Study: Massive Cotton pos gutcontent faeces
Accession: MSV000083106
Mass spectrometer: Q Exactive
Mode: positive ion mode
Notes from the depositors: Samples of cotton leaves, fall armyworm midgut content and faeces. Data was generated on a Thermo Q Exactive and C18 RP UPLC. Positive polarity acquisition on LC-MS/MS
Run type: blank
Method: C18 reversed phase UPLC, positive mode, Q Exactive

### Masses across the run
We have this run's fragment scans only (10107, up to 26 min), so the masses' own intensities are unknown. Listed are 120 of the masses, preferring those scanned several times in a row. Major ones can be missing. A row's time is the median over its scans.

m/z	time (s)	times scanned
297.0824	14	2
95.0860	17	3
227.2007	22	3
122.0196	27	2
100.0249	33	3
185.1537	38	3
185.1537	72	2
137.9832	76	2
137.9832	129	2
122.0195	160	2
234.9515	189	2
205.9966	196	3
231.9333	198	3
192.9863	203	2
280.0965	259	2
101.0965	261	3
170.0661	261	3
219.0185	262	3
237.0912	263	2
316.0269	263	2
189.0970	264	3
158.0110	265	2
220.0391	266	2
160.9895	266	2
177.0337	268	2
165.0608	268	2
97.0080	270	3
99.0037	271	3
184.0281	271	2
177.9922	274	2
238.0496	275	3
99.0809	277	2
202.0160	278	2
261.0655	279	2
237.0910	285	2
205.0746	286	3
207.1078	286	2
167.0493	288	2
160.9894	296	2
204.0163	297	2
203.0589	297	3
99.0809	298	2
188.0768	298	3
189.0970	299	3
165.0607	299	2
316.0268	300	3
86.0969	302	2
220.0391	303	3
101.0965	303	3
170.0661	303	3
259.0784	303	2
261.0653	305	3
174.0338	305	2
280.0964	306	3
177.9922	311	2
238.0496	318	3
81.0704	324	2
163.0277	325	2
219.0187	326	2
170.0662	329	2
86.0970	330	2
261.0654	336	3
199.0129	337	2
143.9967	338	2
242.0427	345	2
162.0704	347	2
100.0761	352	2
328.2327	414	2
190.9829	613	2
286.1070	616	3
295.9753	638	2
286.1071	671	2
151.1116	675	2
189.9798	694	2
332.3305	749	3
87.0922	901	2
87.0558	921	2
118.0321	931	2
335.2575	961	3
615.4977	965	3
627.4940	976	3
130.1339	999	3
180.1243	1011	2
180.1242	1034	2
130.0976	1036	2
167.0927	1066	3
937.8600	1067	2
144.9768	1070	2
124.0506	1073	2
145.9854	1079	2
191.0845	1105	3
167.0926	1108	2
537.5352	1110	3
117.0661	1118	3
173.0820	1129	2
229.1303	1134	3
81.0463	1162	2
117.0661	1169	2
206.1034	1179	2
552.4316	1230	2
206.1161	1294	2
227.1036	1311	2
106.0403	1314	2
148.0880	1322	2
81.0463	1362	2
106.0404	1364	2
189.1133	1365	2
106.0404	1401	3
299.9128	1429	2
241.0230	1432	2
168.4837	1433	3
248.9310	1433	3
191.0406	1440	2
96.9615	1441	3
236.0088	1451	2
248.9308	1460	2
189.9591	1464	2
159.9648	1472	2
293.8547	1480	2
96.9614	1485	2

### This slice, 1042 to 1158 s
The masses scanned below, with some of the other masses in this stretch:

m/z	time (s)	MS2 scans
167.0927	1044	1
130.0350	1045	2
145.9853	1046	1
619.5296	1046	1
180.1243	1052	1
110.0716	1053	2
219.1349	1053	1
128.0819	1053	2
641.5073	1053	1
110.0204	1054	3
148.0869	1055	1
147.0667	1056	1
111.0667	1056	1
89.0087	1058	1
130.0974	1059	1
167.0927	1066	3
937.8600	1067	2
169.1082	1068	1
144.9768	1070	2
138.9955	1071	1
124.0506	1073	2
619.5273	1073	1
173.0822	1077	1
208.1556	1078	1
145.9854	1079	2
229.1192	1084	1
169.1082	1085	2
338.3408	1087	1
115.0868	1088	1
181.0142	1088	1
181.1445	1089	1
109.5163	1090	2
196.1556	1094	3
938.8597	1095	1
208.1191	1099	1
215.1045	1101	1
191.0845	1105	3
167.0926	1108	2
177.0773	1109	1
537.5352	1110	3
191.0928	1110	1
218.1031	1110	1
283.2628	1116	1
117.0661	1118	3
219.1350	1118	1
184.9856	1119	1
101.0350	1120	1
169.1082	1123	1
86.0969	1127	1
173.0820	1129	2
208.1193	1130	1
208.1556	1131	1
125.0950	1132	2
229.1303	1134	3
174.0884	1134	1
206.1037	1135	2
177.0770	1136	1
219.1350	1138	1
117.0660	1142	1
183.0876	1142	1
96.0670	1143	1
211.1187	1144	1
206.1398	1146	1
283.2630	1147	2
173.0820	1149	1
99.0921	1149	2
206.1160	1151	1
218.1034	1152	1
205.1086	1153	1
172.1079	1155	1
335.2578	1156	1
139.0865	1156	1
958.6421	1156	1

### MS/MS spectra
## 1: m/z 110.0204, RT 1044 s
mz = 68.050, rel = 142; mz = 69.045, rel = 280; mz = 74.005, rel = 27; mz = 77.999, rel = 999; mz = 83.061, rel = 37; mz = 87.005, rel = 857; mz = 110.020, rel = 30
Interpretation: No confident match or formula.

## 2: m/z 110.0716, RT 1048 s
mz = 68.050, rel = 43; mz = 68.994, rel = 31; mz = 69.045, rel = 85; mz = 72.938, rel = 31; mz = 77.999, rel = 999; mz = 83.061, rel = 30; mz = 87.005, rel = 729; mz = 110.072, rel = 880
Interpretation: Ion C5H8N3+, likely [M+H]+ of C5H7N3; structure open. Much of the strong signal is not assigned to this ion.

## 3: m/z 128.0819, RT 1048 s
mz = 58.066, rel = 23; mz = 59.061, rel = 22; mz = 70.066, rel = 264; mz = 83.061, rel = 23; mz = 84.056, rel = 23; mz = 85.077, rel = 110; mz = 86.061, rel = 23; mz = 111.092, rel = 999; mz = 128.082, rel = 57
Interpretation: Best ion formula, uncertain: C5H10N3O+. Much of the strong signal is not assigned to this ion.

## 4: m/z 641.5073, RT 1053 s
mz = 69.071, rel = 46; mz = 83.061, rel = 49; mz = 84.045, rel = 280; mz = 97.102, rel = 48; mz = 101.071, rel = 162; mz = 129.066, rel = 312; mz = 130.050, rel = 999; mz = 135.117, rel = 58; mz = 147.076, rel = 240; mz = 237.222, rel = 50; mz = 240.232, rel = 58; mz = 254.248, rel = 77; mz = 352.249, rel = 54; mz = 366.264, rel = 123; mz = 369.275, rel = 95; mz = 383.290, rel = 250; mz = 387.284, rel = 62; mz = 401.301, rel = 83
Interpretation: By mass alone: 147.076 C5H11N2O3+, 135.117 C10H15+, 130.050 C5H8NO3+, 129.066 C5H9N2O2+, 101.071 C4H9N2O+, 84.045 C4H6NO+. Commonly read as 84.045 (glutamate or glutamine fragment), though other structures fit.

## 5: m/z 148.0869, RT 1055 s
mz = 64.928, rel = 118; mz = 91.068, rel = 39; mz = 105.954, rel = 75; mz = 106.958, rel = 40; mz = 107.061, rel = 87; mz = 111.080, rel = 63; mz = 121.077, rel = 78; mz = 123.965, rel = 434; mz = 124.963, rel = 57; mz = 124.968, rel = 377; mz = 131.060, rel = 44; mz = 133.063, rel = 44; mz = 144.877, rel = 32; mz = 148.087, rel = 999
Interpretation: Best ion formula, uncertain: C8H10N3+.

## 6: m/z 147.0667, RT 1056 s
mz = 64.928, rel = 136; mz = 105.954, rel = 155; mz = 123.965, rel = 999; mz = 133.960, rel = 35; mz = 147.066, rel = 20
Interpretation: Best ion formula, uncertain: C7H7N4+. May be an in-source fragment. Much of the strong signal is not assigned to this ion.

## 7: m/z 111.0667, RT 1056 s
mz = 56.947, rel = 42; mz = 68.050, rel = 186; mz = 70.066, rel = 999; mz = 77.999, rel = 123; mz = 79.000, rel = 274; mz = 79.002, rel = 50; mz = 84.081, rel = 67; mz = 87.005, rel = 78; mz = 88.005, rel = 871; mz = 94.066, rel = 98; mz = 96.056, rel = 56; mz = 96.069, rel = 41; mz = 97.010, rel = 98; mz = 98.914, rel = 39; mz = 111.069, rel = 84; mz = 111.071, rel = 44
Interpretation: By mass alone: 96.056 C4H6N3+, 94.066 C6H8N+, 70.066 C4H8N+, 68.050 C4H6N+. Commonly read as 70.066 (proline immonium), though other structures fit.

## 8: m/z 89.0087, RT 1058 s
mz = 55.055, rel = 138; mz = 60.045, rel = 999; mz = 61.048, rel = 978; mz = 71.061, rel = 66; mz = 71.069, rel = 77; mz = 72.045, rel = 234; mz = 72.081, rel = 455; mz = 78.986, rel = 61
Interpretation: No annotation.

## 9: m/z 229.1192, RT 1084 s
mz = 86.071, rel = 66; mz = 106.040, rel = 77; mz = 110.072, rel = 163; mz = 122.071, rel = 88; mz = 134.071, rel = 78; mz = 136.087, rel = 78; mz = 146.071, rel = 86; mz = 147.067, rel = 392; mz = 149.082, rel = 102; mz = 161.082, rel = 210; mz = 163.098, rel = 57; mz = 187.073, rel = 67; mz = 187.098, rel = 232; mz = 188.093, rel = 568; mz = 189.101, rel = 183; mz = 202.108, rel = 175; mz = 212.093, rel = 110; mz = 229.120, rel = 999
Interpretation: Best ion formula, uncertain: C11H13N6+. (p = 0.57).
Peak formulas, by exact mass:
- m/z 229.120 C11H13N6+ (precursor)
- m/z 189.101 C9H11N5+•
- m/z 188.093 C9H10N5+ (loss of C2H3N)
- m/z 187.098 C10H11N4+ (loss of CH2N2)
- m/z 187.073 C8H7N6+ (loss of C3H6)
- m/z 163.098 C8H11N4+ (loss of C3H2N2)
- m/z 161.082 C8H9N4+ (loss of C3H4N2)
- m/z 149.082 C7H9N4+ (loss of C4H4N2)
- m/z 147.067 C7H7N4+ (loss of C4H6N2)
- m/z 146.071 C8H8N3+ (loss of C3H5N3)
- m/z 136.087 C7H10N3+ (loss of C4H3N3)
- m/z 134.071 C7H8N3+ (loss of C4H5N3)
- m/z 122.071 C6H8N3+
- m/z 110.072 C5H8N3+
- m/z 106.040 C5H4N3+
- m/z 86.071 C3H8N3+

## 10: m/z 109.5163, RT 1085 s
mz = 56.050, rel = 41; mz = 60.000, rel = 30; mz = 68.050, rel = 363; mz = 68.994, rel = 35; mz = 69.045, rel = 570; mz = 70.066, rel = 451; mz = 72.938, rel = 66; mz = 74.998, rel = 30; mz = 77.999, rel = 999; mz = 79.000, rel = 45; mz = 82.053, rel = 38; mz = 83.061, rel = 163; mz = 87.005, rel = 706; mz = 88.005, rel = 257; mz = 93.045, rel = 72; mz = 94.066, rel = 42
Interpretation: No confident match or formula.

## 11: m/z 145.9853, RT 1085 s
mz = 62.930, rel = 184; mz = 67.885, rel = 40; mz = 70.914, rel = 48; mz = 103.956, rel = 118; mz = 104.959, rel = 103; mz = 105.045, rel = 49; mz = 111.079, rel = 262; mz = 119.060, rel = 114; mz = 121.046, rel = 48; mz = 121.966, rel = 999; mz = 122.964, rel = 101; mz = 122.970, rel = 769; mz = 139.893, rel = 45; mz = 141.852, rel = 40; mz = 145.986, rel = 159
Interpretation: Likely inorganic or metal-containing ion. (p = 0.80)

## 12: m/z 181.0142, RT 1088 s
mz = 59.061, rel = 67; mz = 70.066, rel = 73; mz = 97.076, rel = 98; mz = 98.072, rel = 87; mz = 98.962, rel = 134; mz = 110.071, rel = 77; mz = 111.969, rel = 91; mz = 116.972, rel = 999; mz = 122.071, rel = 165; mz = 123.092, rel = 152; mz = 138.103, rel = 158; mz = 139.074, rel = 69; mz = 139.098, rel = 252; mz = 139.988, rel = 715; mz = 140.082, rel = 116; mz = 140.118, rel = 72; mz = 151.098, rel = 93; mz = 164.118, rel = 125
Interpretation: Likely inorganic or metal-containing ion. A better scan would help confirm this. (p = 0.78)

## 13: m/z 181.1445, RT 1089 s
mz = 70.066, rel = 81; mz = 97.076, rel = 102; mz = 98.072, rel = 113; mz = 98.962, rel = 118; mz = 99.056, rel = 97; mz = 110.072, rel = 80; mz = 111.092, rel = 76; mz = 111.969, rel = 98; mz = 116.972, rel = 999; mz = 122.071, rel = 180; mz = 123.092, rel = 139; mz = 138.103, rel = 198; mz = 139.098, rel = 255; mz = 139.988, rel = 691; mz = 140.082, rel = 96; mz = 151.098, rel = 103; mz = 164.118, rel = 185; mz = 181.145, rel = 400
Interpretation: The ion is C9H17N4+. Another ion of the same compound would help confirm this.

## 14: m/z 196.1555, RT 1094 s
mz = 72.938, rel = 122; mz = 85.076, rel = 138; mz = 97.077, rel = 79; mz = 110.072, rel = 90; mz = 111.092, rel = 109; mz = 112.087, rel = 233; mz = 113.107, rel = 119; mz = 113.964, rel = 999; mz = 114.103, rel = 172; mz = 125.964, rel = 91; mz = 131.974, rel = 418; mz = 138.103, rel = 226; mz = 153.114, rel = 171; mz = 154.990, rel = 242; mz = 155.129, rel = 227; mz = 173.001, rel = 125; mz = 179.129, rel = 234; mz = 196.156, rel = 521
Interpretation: Best ion formula, uncertain: C9H18N5+.

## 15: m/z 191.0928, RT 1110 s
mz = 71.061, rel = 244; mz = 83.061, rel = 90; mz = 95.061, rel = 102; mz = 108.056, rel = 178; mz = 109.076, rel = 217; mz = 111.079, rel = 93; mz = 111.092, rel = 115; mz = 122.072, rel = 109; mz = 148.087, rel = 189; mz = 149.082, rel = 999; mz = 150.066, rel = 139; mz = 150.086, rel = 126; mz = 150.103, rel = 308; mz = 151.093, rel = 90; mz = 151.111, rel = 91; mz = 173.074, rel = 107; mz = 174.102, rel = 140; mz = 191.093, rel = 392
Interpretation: Losses from the precursor: C2H2O to 149.082, HNCO to 148.087. By mass alone: 122.072 C6H8N3+, 111.092 C6H11N2+, 109.076 C6H9N2+, 108.056 C5H6N3+, 95.061 C5H7N2+, 83.061 C4H7N2+, 71.061 C3H7N2+.

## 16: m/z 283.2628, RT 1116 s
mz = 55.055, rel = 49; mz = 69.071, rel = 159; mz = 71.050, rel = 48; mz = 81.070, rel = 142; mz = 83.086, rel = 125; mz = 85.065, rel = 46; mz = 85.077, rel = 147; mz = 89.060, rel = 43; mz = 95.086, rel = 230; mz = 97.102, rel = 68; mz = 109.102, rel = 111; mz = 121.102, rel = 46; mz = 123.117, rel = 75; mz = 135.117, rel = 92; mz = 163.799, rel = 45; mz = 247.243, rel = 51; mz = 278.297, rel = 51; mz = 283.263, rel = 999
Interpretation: Ion C18H35O2+, likely [M+H]+ of C18H34O2; structure open. (p = 0.72).
Peak formulas, by exact mass:
- m/z 283.263 C18H35O2+ (precursor)
- m/z 247.243 C18H31+ (loss of 2 H2O)
- m/z 135.117 C10H15+
- m/z 123.117 C9H15+
- m/z 121.102 C9H13+
- m/z 109.102 C8H13+
- m/z 97.102 C7H13+
- m/z 95.086 C7H11+
- m/z 85.065 C5H9O+
- m/z 83.086 C6H11+
- m/z 81.070 C6H9+
- m/z 71.050 C4H7O+
- m/z 69.071 C5H9+
- m/z 55.055 C4H7+

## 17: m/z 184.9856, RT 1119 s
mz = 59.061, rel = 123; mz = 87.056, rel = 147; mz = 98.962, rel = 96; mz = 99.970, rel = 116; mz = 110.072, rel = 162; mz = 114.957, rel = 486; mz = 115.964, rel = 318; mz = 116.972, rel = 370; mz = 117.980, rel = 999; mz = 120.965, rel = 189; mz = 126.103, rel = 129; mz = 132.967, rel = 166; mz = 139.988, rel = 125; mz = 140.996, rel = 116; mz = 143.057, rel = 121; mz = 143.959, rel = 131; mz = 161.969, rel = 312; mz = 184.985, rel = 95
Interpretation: Likely inorganic or metal-containing ion. (p = 0.80)

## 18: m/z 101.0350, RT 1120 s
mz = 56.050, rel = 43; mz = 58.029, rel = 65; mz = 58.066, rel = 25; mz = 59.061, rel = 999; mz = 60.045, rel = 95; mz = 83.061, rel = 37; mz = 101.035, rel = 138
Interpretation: By mass alone: 58.029 C2H4NO+.

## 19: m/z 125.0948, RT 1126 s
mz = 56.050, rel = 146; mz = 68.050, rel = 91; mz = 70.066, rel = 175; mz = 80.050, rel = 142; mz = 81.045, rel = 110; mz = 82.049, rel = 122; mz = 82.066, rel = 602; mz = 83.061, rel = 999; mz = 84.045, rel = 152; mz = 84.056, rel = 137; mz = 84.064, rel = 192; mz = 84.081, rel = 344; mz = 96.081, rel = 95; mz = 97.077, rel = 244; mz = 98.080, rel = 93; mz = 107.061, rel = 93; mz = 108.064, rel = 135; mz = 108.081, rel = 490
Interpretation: By mass alone: 97.077 C5H9N2+, 96.081 C6H10N+, 84.081 C5H10N+, 84.056 C3H6N3+, 83.061 C4H7N2+, 82.066 C5H8N+, 81.045 C4H5N2+, 80.050 C5H6N+, 70.066 C4H8N+, 68.050 C4H6N+, 56.050 C3H6N+. Commonly read as 84.081 (lysine or pipecolate immonium), 70.066 (proline immonium), though other structures fit.

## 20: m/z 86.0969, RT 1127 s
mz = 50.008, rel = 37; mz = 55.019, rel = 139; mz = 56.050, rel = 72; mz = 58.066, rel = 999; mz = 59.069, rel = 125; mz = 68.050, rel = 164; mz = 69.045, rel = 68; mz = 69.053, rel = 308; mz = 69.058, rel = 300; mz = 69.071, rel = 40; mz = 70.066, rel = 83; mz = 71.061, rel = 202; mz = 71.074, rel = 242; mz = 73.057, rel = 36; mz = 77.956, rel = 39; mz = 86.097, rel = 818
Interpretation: Ion C5H12N+, likely [M+H]+ of C5H11N; structure open. (p = 0.88).
Peak formulas, by exact mass:
- m/z 86.097 C5H12N+ (precursor)
- m/z 70.066 C4H8N+ (loss of CH4)
- m/z 69.071 C5H9+ (loss of NH3)
- m/z 58.066 C3H8N+ (loss of C2H4)
- m/z 56.050 C3H6N+ (loss of C2H6)

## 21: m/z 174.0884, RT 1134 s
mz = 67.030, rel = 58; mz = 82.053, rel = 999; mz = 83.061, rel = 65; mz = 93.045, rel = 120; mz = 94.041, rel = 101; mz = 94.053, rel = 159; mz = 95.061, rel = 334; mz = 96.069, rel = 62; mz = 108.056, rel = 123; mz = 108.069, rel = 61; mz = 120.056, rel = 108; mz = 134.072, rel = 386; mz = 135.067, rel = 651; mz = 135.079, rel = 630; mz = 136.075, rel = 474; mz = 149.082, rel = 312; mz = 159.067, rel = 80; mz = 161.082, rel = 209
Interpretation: By mass alone: 159.067 C8H7N4+, 134.072 C7H8N3+, 120.056 C6H6N3+, 108.056 C5H6N3+, 95.061 C5H7N2+, 83.061 C4H7N2+, 67.030 C3H3N2+.

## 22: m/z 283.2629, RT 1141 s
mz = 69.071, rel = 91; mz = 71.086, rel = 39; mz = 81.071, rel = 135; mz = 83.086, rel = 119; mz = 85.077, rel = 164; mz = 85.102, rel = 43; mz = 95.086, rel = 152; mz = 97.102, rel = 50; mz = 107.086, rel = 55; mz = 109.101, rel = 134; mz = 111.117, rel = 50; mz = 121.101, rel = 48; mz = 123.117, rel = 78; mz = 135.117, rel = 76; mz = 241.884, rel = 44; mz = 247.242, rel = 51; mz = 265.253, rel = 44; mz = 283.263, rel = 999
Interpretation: Ion C18H35O2+, likely [M+H]+ of C18H34O2; structure open. (p = 0.77).
Peak formulas, by exact mass:
- m/z 283.263 C18H35O2+ (precursor)
- m/z 265.253 C18H33O+ (loss of H2O)
- m/z 247.242 C18H31+ (loss of 2 H2O)
- m/z 135.117 C10H15+
- m/z 123.117 C9H15+
- m/z 121.101 C9H13+
- m/z 111.117 C8H15+
- m/z 109.101 C8H13+
- m/z 107.086 C8H11+
- m/z 97.102 C7H13+
- m/z 95.086 C7H11+
- m/z 85.102 C6H13+
- m/z 83.086 C6H11+
- m/z 81.071 C6H9+
- m/z 71.086 C5H11+
- m/z 69.071 C5H9+

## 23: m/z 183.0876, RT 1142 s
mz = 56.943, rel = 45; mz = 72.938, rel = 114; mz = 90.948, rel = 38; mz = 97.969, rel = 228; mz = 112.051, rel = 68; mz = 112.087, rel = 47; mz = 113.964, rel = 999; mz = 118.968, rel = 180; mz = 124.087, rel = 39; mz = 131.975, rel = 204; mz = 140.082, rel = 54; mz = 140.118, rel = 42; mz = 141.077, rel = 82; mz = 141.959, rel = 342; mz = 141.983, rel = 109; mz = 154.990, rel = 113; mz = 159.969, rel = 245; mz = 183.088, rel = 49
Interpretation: The ion is C7H11N4O2+. May be an in-source fragment. Much of the strong signal is not assigned to this ion.

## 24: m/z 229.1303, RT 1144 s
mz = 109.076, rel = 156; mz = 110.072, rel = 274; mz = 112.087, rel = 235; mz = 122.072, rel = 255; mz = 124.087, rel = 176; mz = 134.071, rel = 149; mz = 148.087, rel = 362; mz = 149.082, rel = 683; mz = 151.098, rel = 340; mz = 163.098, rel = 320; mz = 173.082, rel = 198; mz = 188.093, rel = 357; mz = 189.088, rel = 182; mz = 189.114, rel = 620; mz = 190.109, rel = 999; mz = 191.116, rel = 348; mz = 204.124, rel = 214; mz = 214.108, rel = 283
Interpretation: Best ion formula, uncertain: C9H17N4O3+. Another ion of the same compound would help confirm this. (p = 0.66).
Peak formulas, by exact mass:
- m/z 163.098 C8H11N4+
- m/z 151.098 C7H11N4+ (loss of C2H6O3)
- m/z 149.082 C7H9N4+
- m/z 148.087 C8H10N3+
- m/z 134.071 C7H8N3+
- m/z 124.087 C6H10N3+
- m/z 122.072 C6H8N3+
- m/z 112.087 C5H10N3+
- m/z 110.072 C5H8N3+
- m/z 109.076 C6H9N2+

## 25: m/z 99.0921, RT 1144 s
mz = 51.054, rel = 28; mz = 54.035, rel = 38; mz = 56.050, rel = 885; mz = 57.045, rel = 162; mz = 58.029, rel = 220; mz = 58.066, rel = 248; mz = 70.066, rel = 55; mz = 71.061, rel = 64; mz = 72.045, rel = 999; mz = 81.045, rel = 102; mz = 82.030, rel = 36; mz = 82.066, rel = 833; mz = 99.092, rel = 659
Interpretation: The ion is C5H11N2+. (p = 0.99).
Peak formulas, by exact mass:
- m/z 99.092 C5H11N2+ (precursor)
- m/z 82.066 C5H8N+ (loss of NH3)
- m/z 71.061 C3H7N2+ (loss of C2H4)
- m/z 70.066 C4H8N+ (loss of CH3N)
- m/z 58.066 C3H8N+ (loss of C2H3N)
- m/z 57.045 C2H5N2+ (loss of C3H6)
- m/z 56.050 C3H6N+ (loss of C2H5N)

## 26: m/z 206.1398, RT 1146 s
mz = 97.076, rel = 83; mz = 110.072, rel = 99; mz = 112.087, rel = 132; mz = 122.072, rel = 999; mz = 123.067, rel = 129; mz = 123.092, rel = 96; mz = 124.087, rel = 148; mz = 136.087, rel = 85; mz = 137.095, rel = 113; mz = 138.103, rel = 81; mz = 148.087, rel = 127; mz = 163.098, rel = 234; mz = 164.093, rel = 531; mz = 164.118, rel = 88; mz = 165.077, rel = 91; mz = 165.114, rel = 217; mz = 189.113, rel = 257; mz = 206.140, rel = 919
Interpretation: Best ion formula, uncertain: C10H16N5+. (p = 0.81).
Peak formulas, by exact mass:
- m/z 206.140 C10H16N5+ (precursor)
- m/z 189.113 C10H13N4+ (loss of NH3)
- m/z 165.114 C8H13N4+ (loss of C2H3N)
- m/z 164.118 C9H14N3+ (loss of CH2N2)
- m/z 164.093 C7H10N5+ (loss of C3H6)
- m/z 163.098 C8H11N4+ (loss of C2H5N)
- m/z 148.087 C8H10N3+ (loss of C2H6N2)
- m/z 138.103 C7H12N3+ (loss of C3H4N2)
- m/z 137.095 C7H11N3+•
- m/z 136.087 C7H10N3+ (loss of C3H6N2)
- m/z 124.087 C6H10N3+ (loss of C4H6N2)
- m/z 123.092 C7H11N2+ (loss of C3H5N3)
- m/z 123.067 C5H7N4+ (loss of C5H9N)
- m/z 122.072 C6H8N3+ (loss of C4H8N2)
- m/z 112.087 C5H10N3+ (loss of C5H6N2)
- m/z 110.072 C5H8N3+ (loss of C5H8N2)
- m/z 97.076 C5H9N2+

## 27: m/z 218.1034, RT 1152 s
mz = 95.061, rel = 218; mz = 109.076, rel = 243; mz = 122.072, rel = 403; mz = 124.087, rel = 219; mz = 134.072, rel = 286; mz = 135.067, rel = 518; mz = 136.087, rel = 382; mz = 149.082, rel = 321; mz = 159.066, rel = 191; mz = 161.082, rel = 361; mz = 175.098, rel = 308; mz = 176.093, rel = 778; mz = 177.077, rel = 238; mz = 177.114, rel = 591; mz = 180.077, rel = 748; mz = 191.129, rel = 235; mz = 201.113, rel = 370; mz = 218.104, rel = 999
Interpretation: Best ion formula, uncertain: C10H12N5O+. Another ion of the same compound would help confirm this. (p = 0.89).
Peak formulas, by exact mass:
- m/z 218.104 C10H12N5O+ (precursor)
- m/z 177.077 C8H9N4O+ (loss of C2H3N)
- m/z 176.093 C8H10N5+ (loss of C2H2O)
- m/z 175.098 C9H11N4+ (loss of HNCO)
- m/z 161.082 C8H9N4+ (loss of C2H3NO)
- m/z 159.066 C8H7N4+ (loss of C2H5NO)
- m/z 149.082 C7H9N4+ (loss of C3H3NO)
- m/z 136.087 C7H10N3+ (loss of C3H2N2O)
- m/z 135.067 C6H7N4+ (loss of C4H5NO)
- m/z 134.072 C7H8N3+ (loss of C3H4N2O)
- m/z 124.087 C6H10N3+ (loss of C4H2N2O)
- m/z 122.072 C6H8N3+ (loss of C4H4N2O)
- m/z 109.076 C6H9N2+
- m/z 95.061 C5H7N2+

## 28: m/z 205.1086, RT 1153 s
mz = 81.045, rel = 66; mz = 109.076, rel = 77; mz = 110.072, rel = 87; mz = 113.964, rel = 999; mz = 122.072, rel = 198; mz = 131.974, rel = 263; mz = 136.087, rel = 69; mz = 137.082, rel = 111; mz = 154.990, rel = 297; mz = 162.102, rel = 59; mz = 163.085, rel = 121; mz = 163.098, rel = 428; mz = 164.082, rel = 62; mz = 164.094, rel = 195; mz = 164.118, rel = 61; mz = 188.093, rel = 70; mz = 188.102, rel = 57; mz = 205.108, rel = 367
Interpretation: Losses from the precursor: C2H2O to 163.098. By mass alone: 164.094 C7H10N5+, 164.082 C8H10N3O+, 136.087 C7H10N3+, 122.072 C6H8N3+, 110.072 C5H8N3+, 109.076 C6H9N2+, 81.045 C4H5N2+.

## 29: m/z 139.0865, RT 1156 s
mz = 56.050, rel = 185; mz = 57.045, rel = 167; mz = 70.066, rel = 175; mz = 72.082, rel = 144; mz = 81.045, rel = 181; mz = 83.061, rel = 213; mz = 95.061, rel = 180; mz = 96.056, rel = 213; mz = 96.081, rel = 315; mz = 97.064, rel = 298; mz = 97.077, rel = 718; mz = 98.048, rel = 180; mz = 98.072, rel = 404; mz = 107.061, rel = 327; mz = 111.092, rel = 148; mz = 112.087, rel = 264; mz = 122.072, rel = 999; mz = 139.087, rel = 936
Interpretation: Ion C7H11N2O+, likely [M+H]+ of C7H10N2O; structure open. (p = 0.81).
Peak formulas, by exact mass:
- m/z 139.087 C7H11N2O+ (precursor)
- m/z 111.092 C6H11N2+ (loss of CO)
- m/z 107.061 C6H7N2+ (loss of CH4O)
- m/z 97.077 C5H9N2+ (loss of C2H2O)
- m/z 96.081 C6H10N+ (loss of HNCO)
- m/z 95.061 C5H7N2+ (loss of C2H4O)
- m/z 83.061 C4H7N2+ (loss of C3H4O)
- m/z 81.045 C4H5N2+ (loss of C3H6O)
- m/z 72.082 C4H10N+ (loss of C3HNO)
- m/z 70.066 C4H8N+ (loss of C3H3NO)
- m/z 57.045 C2H5N2+ (loss of C5H6O)
- m/z 56.050 C3H6N+ (loss of C4H5NO)

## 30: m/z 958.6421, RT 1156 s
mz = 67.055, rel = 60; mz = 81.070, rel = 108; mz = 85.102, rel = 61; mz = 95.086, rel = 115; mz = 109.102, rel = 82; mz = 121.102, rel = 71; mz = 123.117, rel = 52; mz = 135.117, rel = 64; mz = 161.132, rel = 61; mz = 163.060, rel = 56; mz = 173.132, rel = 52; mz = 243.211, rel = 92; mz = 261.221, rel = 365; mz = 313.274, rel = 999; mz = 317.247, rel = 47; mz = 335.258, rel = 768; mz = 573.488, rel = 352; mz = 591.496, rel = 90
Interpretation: By mass alone: 173.132 C13H17+, 123.117 C9H15+, 121.102 C9H13+, 109.102 C8H13+, 95.086 C7H11+, 85.102 C6H13+, 81.070 C6H9+, 67.055 C5H7+.

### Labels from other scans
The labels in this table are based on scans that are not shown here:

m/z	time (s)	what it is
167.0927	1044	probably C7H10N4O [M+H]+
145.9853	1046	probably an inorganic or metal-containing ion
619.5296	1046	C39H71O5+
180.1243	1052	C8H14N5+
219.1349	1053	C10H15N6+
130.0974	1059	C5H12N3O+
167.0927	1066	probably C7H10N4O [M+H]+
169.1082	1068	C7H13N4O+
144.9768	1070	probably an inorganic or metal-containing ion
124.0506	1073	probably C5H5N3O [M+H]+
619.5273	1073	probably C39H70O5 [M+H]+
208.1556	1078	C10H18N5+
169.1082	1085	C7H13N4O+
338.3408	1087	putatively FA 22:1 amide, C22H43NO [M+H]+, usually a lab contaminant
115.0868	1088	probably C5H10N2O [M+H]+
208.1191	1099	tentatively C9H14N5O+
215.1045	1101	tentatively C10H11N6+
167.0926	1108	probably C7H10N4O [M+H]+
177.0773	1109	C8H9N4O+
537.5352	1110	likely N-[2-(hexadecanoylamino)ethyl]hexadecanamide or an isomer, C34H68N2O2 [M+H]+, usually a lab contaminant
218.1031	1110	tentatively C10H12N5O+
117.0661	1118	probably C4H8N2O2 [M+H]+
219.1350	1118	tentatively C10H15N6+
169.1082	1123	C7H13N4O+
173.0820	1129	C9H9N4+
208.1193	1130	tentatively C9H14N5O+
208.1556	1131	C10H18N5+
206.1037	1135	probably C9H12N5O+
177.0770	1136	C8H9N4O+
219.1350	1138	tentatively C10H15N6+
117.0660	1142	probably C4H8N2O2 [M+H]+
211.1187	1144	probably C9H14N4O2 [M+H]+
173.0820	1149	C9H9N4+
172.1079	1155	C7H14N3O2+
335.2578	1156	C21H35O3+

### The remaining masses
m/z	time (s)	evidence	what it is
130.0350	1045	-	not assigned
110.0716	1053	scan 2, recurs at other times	probably C5H7N3 [M+H]+ (the spectrum may be mixed) (perhaps background, or a peak's tail)
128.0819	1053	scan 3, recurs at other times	tentatively C5H10N3O+ (the spectrum may be mixed) (perhaps background, or a peak's tail)
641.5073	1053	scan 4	not assigned
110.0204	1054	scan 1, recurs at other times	not assigned (perhaps background, or a peak's tail)
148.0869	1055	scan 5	tentatively C8H10N3+
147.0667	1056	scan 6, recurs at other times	tentatively C7H7N4+ (the spectrum may be mixed) (perhaps background, or a peak's tail)
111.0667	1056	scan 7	not assigned
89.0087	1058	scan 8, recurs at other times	not assigned (perhaps background, or a peak's tail)
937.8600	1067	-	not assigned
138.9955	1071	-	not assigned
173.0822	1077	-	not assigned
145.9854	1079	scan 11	probably an inorganic or metal-containing ion
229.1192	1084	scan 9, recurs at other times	tentatively C11H13N6+ (perhaps background, or a peak's tail)
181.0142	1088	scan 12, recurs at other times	probably an inorganic or metal-containing ion (perhaps background, or a peak's tail)
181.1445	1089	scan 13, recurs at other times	probably C9H17N4+ (perhaps background, or a peak's tail)
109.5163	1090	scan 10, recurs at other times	not assigned (perhaps background, or a peak's tail)
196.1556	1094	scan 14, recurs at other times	tentatively C9H18N5+ (perhaps background, or a peak's tail)
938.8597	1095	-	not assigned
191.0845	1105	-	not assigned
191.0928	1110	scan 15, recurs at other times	not assigned (perhaps background, or a peak's tail)
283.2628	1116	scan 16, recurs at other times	probably C18H34O2 [M+H]+ (perhaps background, or a peak's tail)
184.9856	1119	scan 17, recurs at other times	probably an inorganic or metal-containing ion (perhaps background, or a peak's tail)
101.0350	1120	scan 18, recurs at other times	not assigned (perhaps background, or a peak's tail)
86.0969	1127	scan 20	probably C5H11N [M+H]+
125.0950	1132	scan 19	not assigned
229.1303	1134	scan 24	tentatively C9H17N4O3+
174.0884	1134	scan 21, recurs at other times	not assigned (perhaps background, or a peak's tail)
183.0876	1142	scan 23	probably C7H11N4O2+ (the spectrum may be mixed)
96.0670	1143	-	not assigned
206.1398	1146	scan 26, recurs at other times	tentatively C10H16N5+ (perhaps background, or a peak's tail)
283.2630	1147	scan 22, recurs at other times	probably C18H34O2 [M+H]+ (perhaps background, or a peak's tail)
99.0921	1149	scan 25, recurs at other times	C5H11N2+ (perhaps background, or a peak's tail)
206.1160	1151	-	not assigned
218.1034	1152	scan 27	tentatively C10H12N5O+
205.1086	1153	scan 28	not assigned
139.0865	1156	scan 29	probably C7H10N2O [M+H]+
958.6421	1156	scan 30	not assigned